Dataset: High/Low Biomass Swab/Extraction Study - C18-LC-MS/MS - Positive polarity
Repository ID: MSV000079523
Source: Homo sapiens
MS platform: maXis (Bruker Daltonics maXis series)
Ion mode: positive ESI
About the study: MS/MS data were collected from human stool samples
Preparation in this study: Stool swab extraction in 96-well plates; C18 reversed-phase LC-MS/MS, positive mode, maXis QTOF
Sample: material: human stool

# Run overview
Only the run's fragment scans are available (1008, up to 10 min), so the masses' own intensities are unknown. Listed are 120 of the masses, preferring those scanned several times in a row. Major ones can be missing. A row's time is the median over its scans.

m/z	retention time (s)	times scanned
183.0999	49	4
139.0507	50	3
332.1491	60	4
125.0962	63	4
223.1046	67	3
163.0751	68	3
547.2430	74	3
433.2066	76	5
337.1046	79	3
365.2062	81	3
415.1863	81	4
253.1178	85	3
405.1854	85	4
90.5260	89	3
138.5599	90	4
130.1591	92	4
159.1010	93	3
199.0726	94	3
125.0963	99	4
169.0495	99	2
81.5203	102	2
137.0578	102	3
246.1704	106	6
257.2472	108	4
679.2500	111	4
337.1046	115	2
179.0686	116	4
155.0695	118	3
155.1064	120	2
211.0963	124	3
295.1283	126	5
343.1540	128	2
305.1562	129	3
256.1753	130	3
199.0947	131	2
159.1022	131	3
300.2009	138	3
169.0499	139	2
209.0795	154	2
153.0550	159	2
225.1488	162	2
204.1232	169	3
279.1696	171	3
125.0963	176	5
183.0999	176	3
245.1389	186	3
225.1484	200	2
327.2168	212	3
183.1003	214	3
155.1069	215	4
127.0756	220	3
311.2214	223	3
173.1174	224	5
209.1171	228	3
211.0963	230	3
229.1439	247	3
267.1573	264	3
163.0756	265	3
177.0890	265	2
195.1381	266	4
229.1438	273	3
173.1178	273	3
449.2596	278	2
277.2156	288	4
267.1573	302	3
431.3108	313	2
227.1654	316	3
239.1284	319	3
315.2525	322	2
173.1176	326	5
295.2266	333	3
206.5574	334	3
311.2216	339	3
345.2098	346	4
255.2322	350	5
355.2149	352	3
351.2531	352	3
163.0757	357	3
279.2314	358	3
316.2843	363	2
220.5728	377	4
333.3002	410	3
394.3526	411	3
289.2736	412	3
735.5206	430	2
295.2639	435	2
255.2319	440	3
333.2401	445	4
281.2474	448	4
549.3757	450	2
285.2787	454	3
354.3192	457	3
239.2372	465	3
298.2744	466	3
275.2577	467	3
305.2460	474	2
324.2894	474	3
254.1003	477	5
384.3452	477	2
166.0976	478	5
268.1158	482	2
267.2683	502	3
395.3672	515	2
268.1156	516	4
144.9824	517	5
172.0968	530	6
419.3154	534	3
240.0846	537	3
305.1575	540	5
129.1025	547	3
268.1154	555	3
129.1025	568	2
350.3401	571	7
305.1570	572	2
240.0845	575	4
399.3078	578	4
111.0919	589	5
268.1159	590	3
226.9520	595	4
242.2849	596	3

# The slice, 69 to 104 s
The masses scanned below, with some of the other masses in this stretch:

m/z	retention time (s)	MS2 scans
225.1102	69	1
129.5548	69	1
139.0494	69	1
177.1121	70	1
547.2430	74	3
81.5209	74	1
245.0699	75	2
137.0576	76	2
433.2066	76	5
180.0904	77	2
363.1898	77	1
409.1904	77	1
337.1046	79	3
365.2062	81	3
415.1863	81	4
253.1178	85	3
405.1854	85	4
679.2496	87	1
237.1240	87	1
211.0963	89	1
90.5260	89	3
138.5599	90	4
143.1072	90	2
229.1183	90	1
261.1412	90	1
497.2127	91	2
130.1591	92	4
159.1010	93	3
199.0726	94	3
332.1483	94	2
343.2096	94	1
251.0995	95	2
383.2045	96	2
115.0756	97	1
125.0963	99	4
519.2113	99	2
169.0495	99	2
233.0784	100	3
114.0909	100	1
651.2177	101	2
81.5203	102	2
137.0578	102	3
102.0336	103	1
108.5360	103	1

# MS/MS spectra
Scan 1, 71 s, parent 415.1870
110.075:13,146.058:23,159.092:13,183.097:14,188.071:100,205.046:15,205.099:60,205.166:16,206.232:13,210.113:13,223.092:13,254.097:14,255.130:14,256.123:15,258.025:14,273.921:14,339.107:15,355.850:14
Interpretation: Tentative composition C22H27N2O6+. (p = 0.81).
Peak formulas, by exact mass:
- 254.097: C19H12N+
- 223.092: C7H15N2O6+
- 210.113: C11H16NO3+
- 205.099: C11H13N2O2+
- 205.046: C6H9N2O6+
- 188.071: C11H10NO2+
- 183.097: C5H15N2O5+
- 159.092: C10H11N2+

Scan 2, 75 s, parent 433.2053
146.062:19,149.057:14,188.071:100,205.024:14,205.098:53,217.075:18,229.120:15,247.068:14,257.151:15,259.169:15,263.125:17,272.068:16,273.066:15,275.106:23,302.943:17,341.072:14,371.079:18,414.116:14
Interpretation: Unassigned.

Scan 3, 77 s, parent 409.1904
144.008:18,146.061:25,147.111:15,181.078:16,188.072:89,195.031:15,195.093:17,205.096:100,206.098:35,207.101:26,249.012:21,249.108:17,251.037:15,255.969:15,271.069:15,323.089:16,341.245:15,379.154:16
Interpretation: Possibly a dimer of the ion at 205.096. Low-mass fragments fit 147.111 C6H15N2O2+.

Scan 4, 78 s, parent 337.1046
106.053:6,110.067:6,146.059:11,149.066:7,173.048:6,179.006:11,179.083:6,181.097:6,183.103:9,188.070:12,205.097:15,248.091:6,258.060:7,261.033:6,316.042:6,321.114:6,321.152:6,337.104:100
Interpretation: Tentative composition C18H18NaO5+. This ion alone may not settle the call.

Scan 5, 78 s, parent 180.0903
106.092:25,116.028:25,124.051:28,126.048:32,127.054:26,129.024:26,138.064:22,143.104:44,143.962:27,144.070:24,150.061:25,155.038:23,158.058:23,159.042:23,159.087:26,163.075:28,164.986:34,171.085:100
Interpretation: Losses from the precursor: 2 H2O to 144.070.

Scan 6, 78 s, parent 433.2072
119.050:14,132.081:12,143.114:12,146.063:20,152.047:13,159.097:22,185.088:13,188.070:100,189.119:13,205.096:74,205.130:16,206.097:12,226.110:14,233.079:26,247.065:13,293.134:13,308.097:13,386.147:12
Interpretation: Low-mass fragments fit 132.081 C9H10N+.

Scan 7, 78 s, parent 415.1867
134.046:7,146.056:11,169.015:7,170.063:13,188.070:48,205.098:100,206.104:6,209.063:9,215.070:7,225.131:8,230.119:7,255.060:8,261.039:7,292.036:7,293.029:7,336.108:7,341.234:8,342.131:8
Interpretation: Tentative composition C22H27N2O6+. This scan alone may not settle the call. (p = 0.76).
Peak formulas, by exact mass:
- 261.039: C13H9O6+
- 255.060: C10H11N2O6+
- 230.119: C14H16NO2+
- 215.070: C13H11O3+
- 205.098: C11H13N2O2+
- 188.070: C11H10NO2+
- 169.015: C7H5O5+
- 134.046: C4H8NO4+

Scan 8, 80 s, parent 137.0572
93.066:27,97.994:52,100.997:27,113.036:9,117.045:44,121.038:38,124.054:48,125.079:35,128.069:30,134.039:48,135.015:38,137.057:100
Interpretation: Tentative composition C6H10NaO2+. This ion alone may not settle the call. Much of the strong signal is not assigned to this ion.

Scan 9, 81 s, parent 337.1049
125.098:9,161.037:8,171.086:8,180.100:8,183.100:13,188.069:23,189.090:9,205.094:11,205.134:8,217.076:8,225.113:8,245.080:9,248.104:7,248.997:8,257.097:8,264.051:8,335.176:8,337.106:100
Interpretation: Tentative composition C18H18NaO5+. This ion alone may not settle the call.

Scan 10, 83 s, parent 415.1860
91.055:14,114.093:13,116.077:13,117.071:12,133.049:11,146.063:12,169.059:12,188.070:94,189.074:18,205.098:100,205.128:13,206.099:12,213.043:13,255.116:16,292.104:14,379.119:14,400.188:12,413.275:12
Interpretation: Low-mass fragments fit 117.071 C9H9+, 91.055 C7H7+.

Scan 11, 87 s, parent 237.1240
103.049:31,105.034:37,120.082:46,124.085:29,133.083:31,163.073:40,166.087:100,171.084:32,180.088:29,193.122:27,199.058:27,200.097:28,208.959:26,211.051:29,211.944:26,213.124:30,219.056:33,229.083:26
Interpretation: Tentative composition C12H17N2O3+. Much of the strong signal is not assigned to this ion.

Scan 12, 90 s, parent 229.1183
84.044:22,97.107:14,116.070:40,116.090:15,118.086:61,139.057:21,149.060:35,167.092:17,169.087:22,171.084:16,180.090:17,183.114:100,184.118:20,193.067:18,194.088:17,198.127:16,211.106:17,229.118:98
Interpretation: Tentatively Pyroglutamylvaline, CC(C)C(NC(=O)C1CCC(=O)N1)C(=O)O or a related isomer (C10H16N2O4, [M+H]+). (p = 0.57).
Candidates for C10H16N2O4 [M+H]+, with the chance of each:
- Pyroglutamylvaline, CC(C)C(NC(=O)C1CCC(=O)N1)C(=O)O, p=0.43
- none of these, p=0.57
Peak formulas, by exact mass:
- 229.118: C10H17N2O4+ precursor
- 211.106: C10H15N2O3+
- 183.114: C9H15N2O2+
- 169.087: C9H13O3+
- 149.060: C9H9O2+
- 118.086: C5H12NO2+
- 116.070: C5H10NO2+
- 84.044: C4H6NO+

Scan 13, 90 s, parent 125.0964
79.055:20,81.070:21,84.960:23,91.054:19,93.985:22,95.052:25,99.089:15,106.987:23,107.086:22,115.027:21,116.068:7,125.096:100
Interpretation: Tentative composition C8H13O+.

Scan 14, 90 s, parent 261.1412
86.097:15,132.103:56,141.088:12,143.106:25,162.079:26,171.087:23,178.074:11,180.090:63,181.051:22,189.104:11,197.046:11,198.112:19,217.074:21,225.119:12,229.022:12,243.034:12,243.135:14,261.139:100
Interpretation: Losses from the precursor: 2 H2O to 225.119. Low-mass fragments fit 132.103 C6H14NO2+, 86.097 C5H12N+. Commonly read as 86.097 (leucine or isoleucine immonium), though other structures fit.

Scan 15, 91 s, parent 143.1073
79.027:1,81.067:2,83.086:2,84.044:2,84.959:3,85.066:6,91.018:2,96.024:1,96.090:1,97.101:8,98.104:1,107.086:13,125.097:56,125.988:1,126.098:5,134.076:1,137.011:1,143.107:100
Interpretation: Likely formula C8H14O2 ([M+H]+, ion C8H15O2+). This scan alone may not settle the call. (p = 0.74).
Peak formulas, by exact mass:
- 143.107: C8H15O2+ precursor
- 125.097: C8H13O+
- 107.086: C8H11+
- 97.101: C7H13+
- 85.066: C5H9O+
- 83.086: C6H11+

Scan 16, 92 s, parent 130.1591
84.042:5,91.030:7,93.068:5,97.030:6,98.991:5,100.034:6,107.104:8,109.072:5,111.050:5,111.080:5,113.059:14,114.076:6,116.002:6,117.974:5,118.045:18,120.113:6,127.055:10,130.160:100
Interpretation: Tentative composition C8H20N+.

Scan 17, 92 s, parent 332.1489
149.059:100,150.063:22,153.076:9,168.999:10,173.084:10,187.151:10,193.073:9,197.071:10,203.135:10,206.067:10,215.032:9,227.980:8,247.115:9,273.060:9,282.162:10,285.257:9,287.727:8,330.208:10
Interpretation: Tentative composition C18H22NO5+. (p = 0.54).
Candidates for C18H18O5 [M+NH4]+, with the chance of each:
- Diethylene glycol dibenzoate, O=C(OCCOCCOC(=O)c1ccccc1)c1ccccc1, p=0.20
- none of these, p=0.80
Peak formulas, by exact mass:
- 215.032: C12H7O4+
- 153.076: C5H13O5+
- 149.059: C9H9O2+

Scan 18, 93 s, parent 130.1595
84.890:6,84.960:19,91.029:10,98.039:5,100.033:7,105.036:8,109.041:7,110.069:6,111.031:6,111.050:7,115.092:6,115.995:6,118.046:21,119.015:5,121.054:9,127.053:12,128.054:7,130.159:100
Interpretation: Tentative composition C8H20N+.

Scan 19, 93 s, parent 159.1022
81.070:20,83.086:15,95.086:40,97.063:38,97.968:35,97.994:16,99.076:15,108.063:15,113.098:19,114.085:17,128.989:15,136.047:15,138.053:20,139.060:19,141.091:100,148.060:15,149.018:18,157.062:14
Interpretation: Ion formula C8H15O3+; adduct and structure open.

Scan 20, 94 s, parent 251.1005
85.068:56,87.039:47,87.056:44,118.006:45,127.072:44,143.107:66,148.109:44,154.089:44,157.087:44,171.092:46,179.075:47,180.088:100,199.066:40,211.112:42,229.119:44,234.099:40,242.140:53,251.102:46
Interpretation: Elutes with scan 12, and the two masses fit one molecule, C10H16N2O4, as [M+H]+ there and [M+Na]+ here. So this ion is probably C10H16N2NaO4+.

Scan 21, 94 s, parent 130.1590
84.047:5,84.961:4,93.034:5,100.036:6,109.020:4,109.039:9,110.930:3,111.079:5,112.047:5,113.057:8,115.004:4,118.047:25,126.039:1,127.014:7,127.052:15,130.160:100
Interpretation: Tentative composition C8H20N+.

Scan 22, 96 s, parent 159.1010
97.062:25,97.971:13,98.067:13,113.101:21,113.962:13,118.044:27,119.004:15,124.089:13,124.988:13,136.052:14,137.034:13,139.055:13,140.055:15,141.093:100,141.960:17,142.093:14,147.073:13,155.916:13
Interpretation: Tentative composition C8H15O3+. Much of the strong signal is not assigned to this ion.

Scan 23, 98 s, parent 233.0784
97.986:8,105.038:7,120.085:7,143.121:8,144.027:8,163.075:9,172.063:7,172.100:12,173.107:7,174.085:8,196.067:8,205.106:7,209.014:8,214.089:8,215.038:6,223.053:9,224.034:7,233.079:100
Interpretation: Ion formula C11H14NaO4+; adduct and structure open. This ion alone may not settle the call.

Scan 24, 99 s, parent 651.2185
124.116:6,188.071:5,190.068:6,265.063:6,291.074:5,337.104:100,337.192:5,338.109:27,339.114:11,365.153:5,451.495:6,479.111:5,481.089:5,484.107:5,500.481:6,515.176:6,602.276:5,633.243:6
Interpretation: Tentatively Diethylene glycol dibenzoate, O=C(OCCOCCOC(=O)c1ccccc1)c1ccccc1 (C18H18O5, [2M+Na]+). This ion alone may not settle the call. (p = 0.56).
Peak formulas, by exact mass:
- 291.074: C11H15O9+

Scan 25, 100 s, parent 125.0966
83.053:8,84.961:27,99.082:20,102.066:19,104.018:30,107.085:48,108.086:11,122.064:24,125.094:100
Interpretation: Losses from the precursor: H2O to 107.085. Low-mass fragments fit 99.082 C6H11O+.

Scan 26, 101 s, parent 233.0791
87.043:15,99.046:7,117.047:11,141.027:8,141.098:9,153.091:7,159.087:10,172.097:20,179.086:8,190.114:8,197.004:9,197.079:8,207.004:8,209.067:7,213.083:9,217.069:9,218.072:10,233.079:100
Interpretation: Tentative composition C11H14NaO4+. This ion alone may not settle the call.

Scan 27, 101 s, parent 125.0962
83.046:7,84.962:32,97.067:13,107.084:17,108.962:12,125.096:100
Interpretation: Likely formula C8H12O ([M+H]+, ion C8H13O+).

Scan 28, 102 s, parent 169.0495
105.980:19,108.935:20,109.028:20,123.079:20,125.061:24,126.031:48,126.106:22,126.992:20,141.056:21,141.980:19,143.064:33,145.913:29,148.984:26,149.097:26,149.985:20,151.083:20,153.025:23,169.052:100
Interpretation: Losses from the precursor: C2H4O2 to 109.028. Low-mass fragments fit 125.061 C7H9O2+.

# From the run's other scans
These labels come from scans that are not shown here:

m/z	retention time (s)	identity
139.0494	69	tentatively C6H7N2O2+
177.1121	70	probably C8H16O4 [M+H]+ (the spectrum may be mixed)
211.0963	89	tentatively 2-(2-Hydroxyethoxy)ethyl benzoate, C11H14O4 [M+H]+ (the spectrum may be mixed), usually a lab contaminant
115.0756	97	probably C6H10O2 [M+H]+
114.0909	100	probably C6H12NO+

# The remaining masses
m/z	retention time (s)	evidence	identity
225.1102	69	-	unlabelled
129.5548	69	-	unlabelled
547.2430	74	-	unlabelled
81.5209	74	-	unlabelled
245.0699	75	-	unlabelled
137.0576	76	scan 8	tentatively C6H10NaO2+ (the spectrum may be mixed)
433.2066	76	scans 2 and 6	unlabelled
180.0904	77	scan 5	unlabelled
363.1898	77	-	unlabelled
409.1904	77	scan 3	unlabelled
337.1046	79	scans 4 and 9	tentatively C18H18NaO5+
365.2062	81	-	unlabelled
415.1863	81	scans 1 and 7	tentatively C22H27N2O6+
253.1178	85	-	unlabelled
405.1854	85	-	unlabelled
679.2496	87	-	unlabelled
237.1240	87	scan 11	tentatively C12H17N2O3+ (the spectrum may be mixed)
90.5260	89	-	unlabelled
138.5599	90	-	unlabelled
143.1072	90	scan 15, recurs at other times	probably C8H14O2 [M+H]+ (perhaps background, or a peak's tail)
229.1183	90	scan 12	tentatively Pyroglutamylvaline or an isomer, C10H16N2O4 [M+H]+
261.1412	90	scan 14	unlabelled
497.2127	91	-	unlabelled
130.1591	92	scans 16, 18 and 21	tentatively C8H20N+
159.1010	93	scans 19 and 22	probably C8H15O3+
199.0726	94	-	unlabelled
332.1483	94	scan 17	tentatively C18H22NO5+
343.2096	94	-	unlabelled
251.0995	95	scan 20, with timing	probably [M+Na]+ of the molecule that gives 229.1183 (tentatively Pyroglutamylvaline or an isomer)
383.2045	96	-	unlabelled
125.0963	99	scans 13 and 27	probably C8H12O [M+H]+
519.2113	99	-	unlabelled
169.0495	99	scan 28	unlabelled
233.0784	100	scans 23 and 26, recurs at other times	probably C11H14NaO4+ (perhaps background, or a peak's tail)
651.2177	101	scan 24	tentatively Diethylene glycol dibenzoate, C18H18O5 [2M+Na]+, usually a lab contaminant
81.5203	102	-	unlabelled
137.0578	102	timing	probably [M+Na]+ of the molecule that gives 115.0756 (C6H10O2)
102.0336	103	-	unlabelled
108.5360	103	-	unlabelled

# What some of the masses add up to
- At 90 s, 2 masses probably come from one molecule, tentatively Pyroglutamylvaline or an isomer (C10H16N2O4): 229.1183 [M+H]+ and 251.0995 [M+Na]+.
- At 97 s, 2 masses probably come from one molecule, C6H10O2: 115.0756 [M+H]+ and 137.0578 [M+Na]+.